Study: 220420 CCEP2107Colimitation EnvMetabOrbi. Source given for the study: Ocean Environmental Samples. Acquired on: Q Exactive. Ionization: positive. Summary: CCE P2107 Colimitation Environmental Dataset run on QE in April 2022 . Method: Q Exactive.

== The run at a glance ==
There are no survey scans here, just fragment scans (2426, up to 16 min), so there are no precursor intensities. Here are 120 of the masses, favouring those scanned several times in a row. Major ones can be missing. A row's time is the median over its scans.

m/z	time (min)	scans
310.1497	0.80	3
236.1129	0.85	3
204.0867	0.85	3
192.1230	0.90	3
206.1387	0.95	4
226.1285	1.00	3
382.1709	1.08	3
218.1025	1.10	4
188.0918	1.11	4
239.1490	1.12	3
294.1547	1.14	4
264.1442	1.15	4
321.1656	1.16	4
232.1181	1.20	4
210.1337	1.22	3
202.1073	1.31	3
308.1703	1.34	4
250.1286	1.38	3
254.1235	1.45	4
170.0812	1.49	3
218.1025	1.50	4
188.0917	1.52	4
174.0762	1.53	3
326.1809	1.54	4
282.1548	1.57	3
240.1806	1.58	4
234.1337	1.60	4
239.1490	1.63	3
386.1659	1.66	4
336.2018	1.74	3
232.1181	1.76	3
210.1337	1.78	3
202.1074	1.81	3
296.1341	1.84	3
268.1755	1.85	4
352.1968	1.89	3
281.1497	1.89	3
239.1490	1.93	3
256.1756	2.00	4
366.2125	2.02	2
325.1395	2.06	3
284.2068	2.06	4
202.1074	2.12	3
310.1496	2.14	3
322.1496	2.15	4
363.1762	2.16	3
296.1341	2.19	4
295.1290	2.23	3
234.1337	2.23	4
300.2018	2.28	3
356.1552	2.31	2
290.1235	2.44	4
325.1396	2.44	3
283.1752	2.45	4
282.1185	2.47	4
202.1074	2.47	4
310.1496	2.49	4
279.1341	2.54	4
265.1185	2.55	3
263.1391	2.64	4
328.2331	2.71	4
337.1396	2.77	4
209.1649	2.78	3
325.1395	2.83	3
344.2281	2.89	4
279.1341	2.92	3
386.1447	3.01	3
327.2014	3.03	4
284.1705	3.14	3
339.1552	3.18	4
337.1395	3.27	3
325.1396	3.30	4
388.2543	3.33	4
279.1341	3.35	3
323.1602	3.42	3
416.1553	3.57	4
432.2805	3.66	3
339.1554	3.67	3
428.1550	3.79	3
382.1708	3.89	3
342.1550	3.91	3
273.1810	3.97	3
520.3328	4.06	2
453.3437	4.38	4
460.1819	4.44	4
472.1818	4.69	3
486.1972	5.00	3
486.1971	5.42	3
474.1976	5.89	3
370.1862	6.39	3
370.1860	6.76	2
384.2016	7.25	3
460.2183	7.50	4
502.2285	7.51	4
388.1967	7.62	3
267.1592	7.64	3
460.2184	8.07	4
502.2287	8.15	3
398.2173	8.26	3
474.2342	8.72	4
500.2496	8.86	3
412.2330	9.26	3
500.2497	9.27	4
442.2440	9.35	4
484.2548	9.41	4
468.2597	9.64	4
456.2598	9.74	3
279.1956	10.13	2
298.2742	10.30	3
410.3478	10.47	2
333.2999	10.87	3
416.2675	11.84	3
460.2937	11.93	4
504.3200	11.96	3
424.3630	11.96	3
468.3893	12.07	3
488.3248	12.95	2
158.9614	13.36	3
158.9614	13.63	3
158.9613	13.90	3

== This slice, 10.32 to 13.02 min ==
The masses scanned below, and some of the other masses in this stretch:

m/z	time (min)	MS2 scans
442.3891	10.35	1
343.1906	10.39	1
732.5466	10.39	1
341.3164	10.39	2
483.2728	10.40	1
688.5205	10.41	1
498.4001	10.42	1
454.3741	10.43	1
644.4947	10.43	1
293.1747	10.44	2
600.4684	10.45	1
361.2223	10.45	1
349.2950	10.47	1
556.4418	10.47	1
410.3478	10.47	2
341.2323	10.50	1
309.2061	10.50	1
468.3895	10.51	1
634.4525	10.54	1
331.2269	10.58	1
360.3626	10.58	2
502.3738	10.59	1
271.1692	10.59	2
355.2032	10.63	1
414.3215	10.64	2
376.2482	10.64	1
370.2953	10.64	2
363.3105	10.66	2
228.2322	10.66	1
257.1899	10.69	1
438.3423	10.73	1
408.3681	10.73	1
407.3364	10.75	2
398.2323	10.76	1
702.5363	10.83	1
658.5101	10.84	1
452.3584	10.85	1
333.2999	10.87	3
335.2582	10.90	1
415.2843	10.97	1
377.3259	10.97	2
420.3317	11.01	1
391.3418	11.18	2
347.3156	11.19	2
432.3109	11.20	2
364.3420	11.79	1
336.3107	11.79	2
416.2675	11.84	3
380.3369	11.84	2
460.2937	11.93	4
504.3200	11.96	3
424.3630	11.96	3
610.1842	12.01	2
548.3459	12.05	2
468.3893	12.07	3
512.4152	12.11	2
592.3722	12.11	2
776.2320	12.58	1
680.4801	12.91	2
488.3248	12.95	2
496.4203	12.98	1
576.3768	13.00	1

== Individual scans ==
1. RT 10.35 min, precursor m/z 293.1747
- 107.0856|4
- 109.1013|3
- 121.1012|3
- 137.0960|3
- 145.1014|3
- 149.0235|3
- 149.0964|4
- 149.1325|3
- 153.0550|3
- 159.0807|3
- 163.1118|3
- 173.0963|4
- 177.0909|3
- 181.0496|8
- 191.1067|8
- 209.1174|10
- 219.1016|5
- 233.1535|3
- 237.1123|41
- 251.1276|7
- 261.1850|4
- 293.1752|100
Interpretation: Ion formula C17H25O4+; adduct and structure open. This scan alone may not settle the call.
Peak assignments:
107.0856 C8H11+
109.1013 C8H13+
121.1012 C9H13+
137.0960 C9H13O+
145.1014 C11H13+
149.0235 C8H5O3+
149.0964 C10H13O+
149.1325 C11H17+
153.0550 C8H9O3+
159.0807 C11H11O+
163.1118 C11H15O+
173.0963 C12H13O+
177.0909 C11H13O2+
181.0496 C9H9O4+
191.1067 C12H15O2+
209.1174 C12H17O3+ loss of C5H8O
219.1016 C13H15O3+ loss of C4H10O
233.1535 C15H21O2+ loss of C2H4O2
237.1123 C13H17O4+ loss of C4H8
251.1276 C14H19O4+ loss of C3H6
293.1752 C17H25O4+ precursor

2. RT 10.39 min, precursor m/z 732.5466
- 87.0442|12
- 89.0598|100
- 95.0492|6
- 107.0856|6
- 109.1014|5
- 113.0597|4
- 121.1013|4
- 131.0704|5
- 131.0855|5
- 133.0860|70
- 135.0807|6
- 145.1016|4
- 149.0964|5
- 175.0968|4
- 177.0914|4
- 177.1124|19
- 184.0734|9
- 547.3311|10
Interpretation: Tentatively CCCCCCCCCCCCOCCOCCOCCOCCOCCOCCOCCOCCOCCOCCOCCOCCO or a related isomer (C36H74O13, [M+NH4]+).
Peak assignments:
87.0442 C4H7O2+
89.0598 C4H9O2+
95.0492 C6H7O+
107.0856 C8H11+
109.1014 C8H13+
113.0597 C6H9O2+
121.1013 C9H13+
131.0704 C6H11O3+
131.0855 C10H11+
133.0860 C6H13O3+
135.0807 C9H11O+
145.1016 C11H13+
149.0964 C10H13O+
175.0968 C8H15O4+
177.0914 C11H13O2+
177.1124 C8H17O4+

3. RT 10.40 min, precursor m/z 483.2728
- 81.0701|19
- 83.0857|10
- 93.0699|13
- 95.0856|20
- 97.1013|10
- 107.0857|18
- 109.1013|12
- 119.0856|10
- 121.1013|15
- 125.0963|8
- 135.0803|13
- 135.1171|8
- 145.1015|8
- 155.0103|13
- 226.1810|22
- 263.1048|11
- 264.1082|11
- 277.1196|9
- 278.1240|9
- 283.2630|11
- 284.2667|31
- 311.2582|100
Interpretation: Likely formula C22H43O9P ([M+H]+, ion C22H44O9P+). Likely class: Glycerophospholipids. This scan alone may not settle the call.
Peak assignments:
81.0701 C6H9+
83.0857 C6H11+
93.0699 C7H9+
95.0856 C7H11+
97.1013 C7H13+
107.0857 C8H11+
109.1013 C8H13+
119.0856 C9H11+
121.1013 C9H13+
125.0963 C8H13O+
135.0803 C9H11O+
135.1171 C10H15+
145.1015 C11H13+
155.0103 C3H8O5P+
263.1048 C11H20O5P+
277.1196 C12H22O5P+
283.2630 C18H35O2+
311.2582 C19H35O3+

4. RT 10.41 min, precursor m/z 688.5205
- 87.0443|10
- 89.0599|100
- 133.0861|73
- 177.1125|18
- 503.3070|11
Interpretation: Likely formula C34H70O12 ([M+NH4]+, ion C34H74NO12+). Likely class: Organooxygen compounds.
Peak assignments:
87.0443 C4H7O2+
89.0599 C4H9O2+
133.0861 C6H13O3+
177.1125 C8H17O4+
503.3070 C22H47O12+
Possible structures for C34H70O12 [M+NH4]+ (probability):
CCCCCCCCCCCCOCCOCCOCCOCCOCCOCCOCCOCCOCCOCCOCCO, p=0.36
CCCCCCCCCCC(C)OCCOCCOCCOCCOCCOCCOCCOCCOCCOCCOCCO (in silico), p=0.04
none of these, p=0.60

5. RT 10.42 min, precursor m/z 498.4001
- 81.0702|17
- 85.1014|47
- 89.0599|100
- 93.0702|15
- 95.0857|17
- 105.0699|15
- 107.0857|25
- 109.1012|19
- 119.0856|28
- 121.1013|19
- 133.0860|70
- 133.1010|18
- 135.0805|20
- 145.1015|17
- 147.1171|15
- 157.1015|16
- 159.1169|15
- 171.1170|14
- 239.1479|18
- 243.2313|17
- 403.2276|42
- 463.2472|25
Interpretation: Likely formula C25H52O8 ([M+NH4]+, ion C25H56NO8+). Likely class: Organooxygen compounds. This scan alone may not settle the call.
Peak assignments:
81.0702 C6H9+
85.1014 C6H13+
89.0599 C4H9O2+
93.0702 C7H9+
95.0857 C7H11+
105.0699 C8H9+
107.0857 C8H11+
109.1012 C8H13+
119.0856 C9H11+
121.1013 C9H13+
133.0860 C6H13O3+
133.1010 C10H13+
135.0805 C9H11O+
145.1015 C11H13+
147.1171 C11H15+
157.1015 C12H13+
159.1169 C12H15+
171.1170 C13H15+
243.2313 C15H31O2+
Possible structures for C25H52O8 [M+NH4]+ (probability):
CCCCCCCCCCCOCCOCCOCCOCCOCCOCCOCCO, p=0.34
none of these, p=0.66

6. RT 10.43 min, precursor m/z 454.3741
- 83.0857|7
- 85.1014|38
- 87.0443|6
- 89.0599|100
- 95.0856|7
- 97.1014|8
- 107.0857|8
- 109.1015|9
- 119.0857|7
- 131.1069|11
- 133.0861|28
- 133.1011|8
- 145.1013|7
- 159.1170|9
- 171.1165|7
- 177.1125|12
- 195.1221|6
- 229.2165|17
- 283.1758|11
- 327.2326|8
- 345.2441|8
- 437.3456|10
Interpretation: Tentatively CCCCCCCCCCCOCCOCCOCCOCCOCCOCCO or a related isomer (C23H48O7, [M+NH4]+). Likely class: Organooxygen compounds. This scan alone may not settle the call.
Peak assignments:
83.0857 C6H11+
85.1014 C6H13+
87.0443 C4H7O2+
89.0599 C4H9O2+
95.0856 C7H11+
97.1014 C7H13+
107.0857 C8H11+
109.1015 C8H13+
119.0857 C9H11+
131.1069 C7H15O2+
133.0861 C6H13O3+
133.1011 C10H13+
145.1013 C11H13+
159.1170 C12H15+
171.1165 C13H15+
177.1125 C8H17O4+
195.1221 C8H19O5+
229.2165 C14H29O2+
283.1758 C12H27O7+

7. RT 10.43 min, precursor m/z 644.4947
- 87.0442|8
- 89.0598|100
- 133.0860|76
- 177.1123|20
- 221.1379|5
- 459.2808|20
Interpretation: Likely formula C32H66O11 ([M+NH4]+, ion C32H70NO11+). Likely class: Organooxygen compounds.
Peak assignments:
87.0442 C4H7O2+
89.0598 C4H9O2+
133.0860 C6H13O3+
177.1123 C8H17O4+
221.1379 C10H21O5+
459.2808 C20H43O11+
Possible structures for C32H66O11 [M+NH4]+ (probability):
CCCCCCCCCCCCOCCOCCOCCOCCOCCOCCOCCOCCOCCOCCO, p=0.37
CC(C)CC(C)CC(CC(C)C)OCCOCCOCCOCCOCCOCCOCCOCCOCCOCCO, p=0.06
CCCCCCCCCCC(C)OCCOCCOCCOCCOCCOCCOCCOCCOCCOCCO (in silico), p=0.04
none of these, p=0.53

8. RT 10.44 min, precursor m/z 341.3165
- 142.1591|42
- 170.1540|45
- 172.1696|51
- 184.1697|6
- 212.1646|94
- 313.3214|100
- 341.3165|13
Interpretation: Ion formula C20H41N2O2+; adduct and structure open.
Peak assignments:
142.1591 C9H20N+
170.1540 C10H20NO+
172.1696 C10H22NO+
184.1697 C11H22NO+
212.1646 C12H22NO2+
313.3214 C19H41N2O+ loss of CO
341.3165 C20H41N2O2+ precursor

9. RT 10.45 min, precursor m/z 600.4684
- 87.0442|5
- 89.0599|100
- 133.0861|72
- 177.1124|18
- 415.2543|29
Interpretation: Likely Polidocanol, CCCCCCCCCCCCOCCOCCOCCOCCOCCOCCOCCOCCOCCO or a close isomer (C30H62O10, [M+NH4]+). Likely class: Organooxygen compounds.
Peak assignments:
87.0442 C4H7O2+
89.0599 C4H9O2+
133.0861 C6H13O3+
177.1124 C8H17O4+
415.2543 C18H39O10+

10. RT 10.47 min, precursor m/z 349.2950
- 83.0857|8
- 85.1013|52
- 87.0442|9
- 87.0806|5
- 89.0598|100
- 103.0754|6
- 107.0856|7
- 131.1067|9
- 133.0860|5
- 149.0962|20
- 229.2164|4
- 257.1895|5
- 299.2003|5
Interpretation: Likely formula C19H40O5 ([M+H]+, ion C19H41O5+). Likely class: Organooxygen compounds.
Peak assignments:
83.0857 C6H11+
85.1013 C6H13+
87.0442 C4H7O2+
87.0806 C5H11O+
103.0754 C5H11O2+
107.0856 C8H11+
131.1067 C7H15O2+
149.0962 C10H13O+
229.2164 C14H29O2+
Possible structures for C19H40O5 [M+H]+ (probability):
CCCCCCCCCCOCCOCCOCCOCC(C)O (in silico), p=0.08
CCCCCCCCCCOCC(C)OCCOCCOCCO (in silico), p=0.03
CCCCCCCCCCOCCOCCOCCOCCCO (in silico), p=0.03
none of these, p=0.86

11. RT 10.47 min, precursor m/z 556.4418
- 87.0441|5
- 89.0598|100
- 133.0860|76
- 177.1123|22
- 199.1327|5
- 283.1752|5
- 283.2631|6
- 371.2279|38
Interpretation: Likely Octaethylene glycol monododecyl ether, CCCCCCCCCCCCOCCOCCOCCOCCOCCOCCOCCOCCO or a close isomer (C28H58O9, [M+NH4]+). Likely class: Organooxygen compounds.
Peak assignments:
87.0441 C4H7O2+
89.0598 C4H9O2+
133.0860 C6H13O3+
177.1123 C8H17O4+
199.1327 C11H19O3+
283.1752 C12H27O7+
283.2631 C18H35O2+
371.2279 C16H35O9+

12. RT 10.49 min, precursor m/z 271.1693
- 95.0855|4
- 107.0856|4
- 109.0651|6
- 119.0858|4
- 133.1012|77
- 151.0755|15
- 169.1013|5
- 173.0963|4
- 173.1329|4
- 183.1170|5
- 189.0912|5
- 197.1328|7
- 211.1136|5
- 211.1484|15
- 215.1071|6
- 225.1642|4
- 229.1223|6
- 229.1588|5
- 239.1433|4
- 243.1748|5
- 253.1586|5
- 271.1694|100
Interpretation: Ion formula C18H23O2+; adduct and structure open.
Peak assignments:
95.0855 C7H11+
107.0856 C8H11+
109.0651 C7H9O+
119.0858 C9H11+
133.1012 C10H13+
151.0755 C9H11O2+
169.1013 C13H13+
173.0963 C12H13O+ loss of C6H10O
173.1329 C13H17+ loss of C5H6O2
183.1170 C14H15+ loss of C4H8O2
189.0912 C12H13O2+ loss of C6H10
197.1328 C15H17+ loss of C3H6O2
211.1484 C16H19+ loss of C2H4O2
215.1071 C14H15O2+ loss of C4H8
225.1642 C17H21+ loss of CH2O2
229.1223 C15H17O2+ loss of C3H6
229.1588 C16H21O+ loss of C2H2O
239.1433 C17H19O+ loss of CH4O
243.1748 C17H23O+ loss of CO
253.1586 C18H21O+ loss of H2O
271.1694 C18H23O2+ precursor

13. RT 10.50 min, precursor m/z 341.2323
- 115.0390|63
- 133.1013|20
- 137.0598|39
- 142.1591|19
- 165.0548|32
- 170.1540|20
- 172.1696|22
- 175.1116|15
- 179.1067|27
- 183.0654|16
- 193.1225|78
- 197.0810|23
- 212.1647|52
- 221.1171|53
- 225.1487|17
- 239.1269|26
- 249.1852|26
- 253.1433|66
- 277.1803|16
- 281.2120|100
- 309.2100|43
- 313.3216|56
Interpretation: Likely formula C19H32O5 ([M+H]+, ion C19H33O5+).
Peak assignments:
115.0390 C5H7O3+
133.1013 C10H13+
137.0598 C8H9O2+
165.0548 C9H9O3+
175.1116 C12H15O+
179.1067 C11H15O2+
183.0654 C9H11O4+
193.1225 C12H17O2+
197.0810 C10H13O4+
225.1487 C13H21O3+
249.1852 C16H25O2+ loss of C3H8O3
253.1433 C14H21O4+ loss of C5H12O
277.1803 C17H25O3+
281.2120 C17H29O3+ loss of C2H4O2

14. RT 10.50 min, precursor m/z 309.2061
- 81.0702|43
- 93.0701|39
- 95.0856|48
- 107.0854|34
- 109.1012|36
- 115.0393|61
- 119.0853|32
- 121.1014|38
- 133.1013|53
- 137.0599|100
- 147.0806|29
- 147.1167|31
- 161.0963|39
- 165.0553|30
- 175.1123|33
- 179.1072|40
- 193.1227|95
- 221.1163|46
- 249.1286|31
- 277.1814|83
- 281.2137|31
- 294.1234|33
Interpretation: Likely formula C18H28O4 ([M+H]+, ion C18H29O4+).
Peak assignments:
81.0702 C6H9+
93.0701 C7H9+
95.0856 C7H11+
107.0854 C8H11+
109.1012 C8H13+
115.0393 C5H7O3+
119.0853 C9H11+
121.1014 C9H13+
133.1013 C10H13+
137.0599 C8H9O2+
147.0806 C10H11O+
147.1167 C11H15+
161.0963 C11H13O+
165.0553 C9H9O3+
175.1123 C12H15O+
179.1072 C11H15O2+
193.1227 C12H17O2+

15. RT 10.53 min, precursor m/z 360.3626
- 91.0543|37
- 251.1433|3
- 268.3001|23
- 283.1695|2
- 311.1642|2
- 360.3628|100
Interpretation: Cetalkonium, CCCCCCCCCCCCCCCC[N+](C)(C)Cc1ccccc1 or a close isomer (C25H46N, [M]+). Likely class: Benzene and substituted derivatives.
Peak assignments:
91.0543 C7H7+
268.3001 C18H38N+ loss of C7H8
360.3628 C25H46N+ precursor

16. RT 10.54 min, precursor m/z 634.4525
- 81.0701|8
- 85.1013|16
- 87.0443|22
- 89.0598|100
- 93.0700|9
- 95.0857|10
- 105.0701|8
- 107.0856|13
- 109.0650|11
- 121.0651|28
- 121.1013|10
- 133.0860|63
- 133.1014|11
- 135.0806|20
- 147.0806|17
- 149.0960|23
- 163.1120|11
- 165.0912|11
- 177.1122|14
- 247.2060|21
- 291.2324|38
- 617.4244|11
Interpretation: [M+NH4]+ of C33H60O10. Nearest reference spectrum Nonoxynol-9, CCCCCCCCCc1ccc(OCCOCCOCCOCCOCCOCCOCCOCCOCCO)cc1; the fit is partial, so an isomer is as likely. Class: Benzenoids > Phenol ethers.
Peak assignments:
85.1013 C6H13+
87.0443 C4H7O2+
89.0598 C4H9O2+
93.0700 C7H9+
121.0651 C8H9O+
133.0860 C6H13O3+
135.0806 C9H11O+
147.0806 C10H11O+
149.0960 C10H13O+
163.1120 C11H15O+
165.0912 C10H13O2+
177.1122 C8H17O4+
247.2060 C17H27O+
291.2324 C19H31O2+

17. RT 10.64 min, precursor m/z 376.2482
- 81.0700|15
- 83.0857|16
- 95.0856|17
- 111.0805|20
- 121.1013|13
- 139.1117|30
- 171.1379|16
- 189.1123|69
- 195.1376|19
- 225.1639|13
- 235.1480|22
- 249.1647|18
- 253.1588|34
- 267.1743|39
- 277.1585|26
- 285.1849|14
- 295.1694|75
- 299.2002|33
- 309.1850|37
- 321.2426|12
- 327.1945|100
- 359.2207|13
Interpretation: Likely formula C22H30O4 ([M+NH4]+, ion C22H34NO4+).
Peak assignments:
81.0700 C6H9+
83.0857 C6H11+
95.0856 C7H11+
111.0805 C7H11O+
121.1013 C9H13+
139.1117 C9H15O+
171.1379 C10H19O2+
189.1123 C9H17O4+
195.1376 C12H19O2+
225.1639 C17H21+
249.1647 C19H21+
267.1743 C19H23O+
277.1585 C20H21O+
285.1849 C19H25O2+ loss of C3H9NO2
295.1694 C20H23O2+
299.2002 C20H27O2+ loss of C2H7NO2
309.1850 C21H25O2+
321.2426 C20H33O3+ loss of C2HNO

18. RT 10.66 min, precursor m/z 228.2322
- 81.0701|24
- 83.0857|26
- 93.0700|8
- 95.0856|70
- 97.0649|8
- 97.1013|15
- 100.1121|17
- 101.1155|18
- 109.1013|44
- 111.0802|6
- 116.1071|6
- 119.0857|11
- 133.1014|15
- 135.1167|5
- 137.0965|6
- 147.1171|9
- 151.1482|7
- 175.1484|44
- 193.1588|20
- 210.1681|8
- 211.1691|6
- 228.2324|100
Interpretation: Likely formula C14H29NO ([M+H]+, ion C14H30NO+).
Peak assignments:
81.0701 C6H9+
83.0857 C6H11+
93.0700 C7H9+
95.0856 C7H11+
97.0649 C6H9O+
97.1013 C7H13+
100.1121 C6H14N+
109.1013 C8H13+
111.0802 C7H11O+
116.1071 C6H14NO+
151.1482 C11H19+
228.2324 C14H30NO+ precursor
Possible structures for C14H29NO [M+H]+ (probability):
2-aminotetradec-3-en-1-ol, CCCCCCCCCCC=CC(N)CO, p=0.27
none of these, p=0.73

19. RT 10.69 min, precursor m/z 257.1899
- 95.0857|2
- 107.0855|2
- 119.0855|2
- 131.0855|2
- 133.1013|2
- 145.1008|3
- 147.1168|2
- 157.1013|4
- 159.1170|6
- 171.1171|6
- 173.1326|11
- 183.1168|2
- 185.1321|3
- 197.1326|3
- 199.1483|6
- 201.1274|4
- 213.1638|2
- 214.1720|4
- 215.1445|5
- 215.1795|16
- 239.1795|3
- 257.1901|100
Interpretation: Ion formula C18H25O+; adduct and structure open. Likely class: Prenol lipids.
Peak assignments:
95.0857 C7H11+
107.0855 C8H11+
119.0855 C9H11+
131.0855 C10H11+
133.1013 C10H13+
145.1008 C11H13+
147.1168 C11H15+
157.1013 C12H13+
159.1170 C12H15+ loss of C6H10O
171.1171 C13H15+ loss of C5H10O
173.1326 C13H17+ loss of C5H8O
183.1168 C14H15+ loss of C4H10O
185.1321 C14H17+ loss of C4H8O
197.1326 C15H17+ loss of C3H8O
199.1483 C15H19+ loss of C3H6O
201.1274 C14H17O+ loss of C4H8
213.1638 C16H21+ loss of C2H4O
214.1720 C16H22+•
215.1795 C16H23+ loss of C2H2O
239.1795 C18H23+ loss of H2O
257.1901 C18H25O+ precursor

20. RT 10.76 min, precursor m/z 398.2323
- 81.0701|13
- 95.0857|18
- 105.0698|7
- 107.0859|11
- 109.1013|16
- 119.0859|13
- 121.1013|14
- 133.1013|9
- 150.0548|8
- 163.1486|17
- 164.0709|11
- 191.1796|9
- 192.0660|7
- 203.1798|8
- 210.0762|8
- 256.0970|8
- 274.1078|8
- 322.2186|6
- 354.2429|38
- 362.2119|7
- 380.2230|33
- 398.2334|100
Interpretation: Ion formula C24H32NO4+; adduct and structure open.
Peak assignments:
81.0701 C6H9+
95.0857 C7H11+
105.0698 C8H9+
107.0859 C8H11+
109.1013 C8H13+
119.0859 C9H11+
121.1013 C9H13+
133.1013 C10H13+
150.0548 C8H8NO2+
163.1486 C12H19+
164.0709 C9H10NO2+
191.1796 C14H23+
192.0660 C10H10NO3+
203.1798 C15H23+
210.0762 C10H12NO4+
256.0970 C15H14NO3+
274.1078 C15H16NO4+
354.2429 C23H32NO2+ loss of CO2
362.2119 C24H28NO2+ loss of 2 H2O
380.2230 C24H30NO3+ loss of H2O
398.2334 C24H32NO4+ precursor

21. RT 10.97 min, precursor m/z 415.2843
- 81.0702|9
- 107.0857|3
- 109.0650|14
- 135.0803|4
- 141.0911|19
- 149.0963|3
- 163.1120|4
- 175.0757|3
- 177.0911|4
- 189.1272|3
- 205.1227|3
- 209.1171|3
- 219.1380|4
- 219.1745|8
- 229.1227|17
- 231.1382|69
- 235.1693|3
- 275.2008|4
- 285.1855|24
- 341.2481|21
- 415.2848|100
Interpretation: Ion formula C26H39O4+; adduct and structure open.
Peak assignments:
81.0702 C6H9+
107.0857 C8H11+
109.0650 C7H9O+
135.0803 C9H11O+
141.0911 C8H13O2+
149.0963 C10H13O+
163.1120 C11H15O+
175.0757 C11H11O2+
177.0911 C11H13O2+
189.1272 C13H17O+
205.1227 C13H17O2+
209.1171 C12H17O3+
219.1380 C14H19O2+
219.1745 C15H23O+
229.1227 C15H17O2+
231.1382 C15H19O2+
235.1693 C15H23O2+
275.2008 C18H27O2+
285.1855 C19H25O2+
341.2481 C23H33O2+ loss of C3H6O2
415.2848 C26H39O4+ precursor

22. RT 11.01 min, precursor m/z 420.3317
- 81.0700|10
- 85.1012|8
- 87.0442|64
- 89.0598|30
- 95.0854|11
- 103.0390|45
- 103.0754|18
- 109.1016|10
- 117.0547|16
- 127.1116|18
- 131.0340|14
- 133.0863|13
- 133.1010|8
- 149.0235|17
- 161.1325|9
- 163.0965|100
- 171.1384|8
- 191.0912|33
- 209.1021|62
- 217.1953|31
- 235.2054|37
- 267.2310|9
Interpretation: Ion formula probably C22H46NO6+. This ion alone may not settle the call.
Peak assignments:
81.0700 C6H9+
85.1012 C6H13+
87.0442 C4H7O2+
95.0854 C7H11+
103.0390 C4H7O3+
103.0754 C5H11O2+
109.1016 C8H13+
117.0547 C5H9O3+
127.1116 C8H15O+
131.0340 C5H7O4+
133.1010 C10H13+
161.1325 C12H17+
163.0965 C7H15O4+
171.1384 C10H19O2+
191.0912 C8H15O5+
209.1021 C8H17O6+
217.1953 C16H25+

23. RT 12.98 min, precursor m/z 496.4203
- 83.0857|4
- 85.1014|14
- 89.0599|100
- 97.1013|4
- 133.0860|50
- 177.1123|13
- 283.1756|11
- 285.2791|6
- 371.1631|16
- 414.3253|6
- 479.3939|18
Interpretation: Likely formula C26H54O7 ([M+NH4]+, ion C26H58NO7+). Likely class: Organooxygen compounds.
Peak assignments:
83.0857 C6H11+
85.1014 C6H13+
97.1013 C7H13+
283.1756 C12H27O7+
479.3939 C26H55O7+ loss of NH3
Possible structures for C26H54O7 [M+NH4]+ (probability):
3,6,9,12,15,18-Hexaoxadotriacontan-1-ol, CCCCCCCCCCCCCCOCCOCCOCCOCCOCCOCCO, p=0.53
none of these, p=0.47

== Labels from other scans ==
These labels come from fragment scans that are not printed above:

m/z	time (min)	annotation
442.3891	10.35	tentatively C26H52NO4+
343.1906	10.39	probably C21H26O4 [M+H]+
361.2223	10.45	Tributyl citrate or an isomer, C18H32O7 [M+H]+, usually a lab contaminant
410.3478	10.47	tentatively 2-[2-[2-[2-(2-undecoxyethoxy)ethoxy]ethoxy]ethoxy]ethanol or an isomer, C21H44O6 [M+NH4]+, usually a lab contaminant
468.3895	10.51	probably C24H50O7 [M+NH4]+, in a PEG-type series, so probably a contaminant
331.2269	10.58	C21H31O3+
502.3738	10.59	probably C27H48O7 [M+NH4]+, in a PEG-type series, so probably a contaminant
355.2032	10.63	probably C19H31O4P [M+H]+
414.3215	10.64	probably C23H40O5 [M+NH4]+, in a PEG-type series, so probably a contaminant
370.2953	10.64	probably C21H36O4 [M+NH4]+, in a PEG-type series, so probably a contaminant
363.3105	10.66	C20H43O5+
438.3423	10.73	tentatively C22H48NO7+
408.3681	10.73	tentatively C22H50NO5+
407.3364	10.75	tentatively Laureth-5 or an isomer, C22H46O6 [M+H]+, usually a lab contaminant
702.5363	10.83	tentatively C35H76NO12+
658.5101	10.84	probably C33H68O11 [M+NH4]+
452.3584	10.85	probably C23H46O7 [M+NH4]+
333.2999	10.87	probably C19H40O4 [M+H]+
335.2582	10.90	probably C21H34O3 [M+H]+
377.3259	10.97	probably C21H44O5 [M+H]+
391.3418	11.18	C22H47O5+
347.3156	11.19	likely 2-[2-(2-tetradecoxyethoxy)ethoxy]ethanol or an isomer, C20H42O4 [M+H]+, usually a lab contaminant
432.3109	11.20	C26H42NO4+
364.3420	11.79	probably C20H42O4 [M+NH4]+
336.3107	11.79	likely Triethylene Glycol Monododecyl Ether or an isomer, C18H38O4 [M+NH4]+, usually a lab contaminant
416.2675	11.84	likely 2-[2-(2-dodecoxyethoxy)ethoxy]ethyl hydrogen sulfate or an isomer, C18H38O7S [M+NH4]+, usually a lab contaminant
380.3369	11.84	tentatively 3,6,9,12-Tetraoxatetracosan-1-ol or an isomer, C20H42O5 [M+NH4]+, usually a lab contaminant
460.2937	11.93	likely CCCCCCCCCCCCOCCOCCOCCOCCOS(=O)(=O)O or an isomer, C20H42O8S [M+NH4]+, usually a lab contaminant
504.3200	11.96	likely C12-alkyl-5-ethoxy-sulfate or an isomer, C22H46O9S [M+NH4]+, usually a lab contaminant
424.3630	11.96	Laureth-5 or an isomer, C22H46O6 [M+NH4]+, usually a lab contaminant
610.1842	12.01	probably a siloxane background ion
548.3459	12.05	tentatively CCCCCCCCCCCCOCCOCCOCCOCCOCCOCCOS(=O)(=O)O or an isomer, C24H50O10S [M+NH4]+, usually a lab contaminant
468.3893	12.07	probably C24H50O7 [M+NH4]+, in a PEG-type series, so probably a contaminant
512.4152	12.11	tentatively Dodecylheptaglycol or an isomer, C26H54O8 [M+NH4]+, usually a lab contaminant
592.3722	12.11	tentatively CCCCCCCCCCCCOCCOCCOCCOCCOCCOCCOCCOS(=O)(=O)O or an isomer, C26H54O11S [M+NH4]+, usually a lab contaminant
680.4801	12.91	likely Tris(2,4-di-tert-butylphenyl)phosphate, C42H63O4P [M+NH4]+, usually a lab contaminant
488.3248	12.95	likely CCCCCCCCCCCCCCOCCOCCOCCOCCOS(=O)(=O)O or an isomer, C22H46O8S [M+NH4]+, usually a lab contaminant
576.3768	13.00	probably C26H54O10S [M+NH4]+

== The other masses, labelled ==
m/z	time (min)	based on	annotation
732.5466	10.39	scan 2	tentatively CCCCCCCCCCCCOCCOCCOCCOCCOCCOCCOCCOCCOCCOCCOCCOCCO or an isomer, C36H74O13 [M+NH4]+, usually a lab contaminant
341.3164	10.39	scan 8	C20H41N2O2+
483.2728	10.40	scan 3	probably C22H43O9P [M+H]+
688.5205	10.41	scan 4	probably C34H70O12 [M+NH4]+, in a PEG-type series, so probably a contaminant
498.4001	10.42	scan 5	probably C25H52O8 [M+NH4]+
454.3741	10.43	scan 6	tentatively CCCCCCCCCCCOCCOCCOCCOCCOCCOCCO or an isomer, C23H48O7 [M+NH4]+, usually a lab contaminant
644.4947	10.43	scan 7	probably C32H66O11 [M+NH4]+, in a PEG-type series, so probably a contaminant
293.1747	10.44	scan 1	probably C17H25O4+
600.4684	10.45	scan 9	likely Polidocanol or an isomer, C30H62O10 [M+NH4]+, usually a lab contaminant
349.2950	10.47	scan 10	probably C19H40O5 [M+H]+
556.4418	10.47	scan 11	likely Octaethylene glycol monododecyl ether or an isomer, C28H58O9 [M+NH4]+, usually a lab contaminant
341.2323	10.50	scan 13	probably C19H32O5 [M+H]+
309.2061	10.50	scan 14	probably C18H28O4 [M+H]+
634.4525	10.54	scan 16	tentatively Nonoxynol-9 or an isomer, C33H60O10 [M+NH4]+, usually a lab contaminant
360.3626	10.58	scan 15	Cetalkonium or an isomer, C25H46N [M]+, usually a lab contaminant
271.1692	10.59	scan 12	C18H23O2+
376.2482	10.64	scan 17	probably C22H30O4 [M+NH4]+
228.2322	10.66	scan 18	probably C14H29NO [M+H]+
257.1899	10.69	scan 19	C18H25O+
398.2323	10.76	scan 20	C24H32NO4+
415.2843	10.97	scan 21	C26H39O4+
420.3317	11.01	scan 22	tentatively C22H46NO6+
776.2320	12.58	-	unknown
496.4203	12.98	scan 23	probably C26H54O7 [M+NH4]+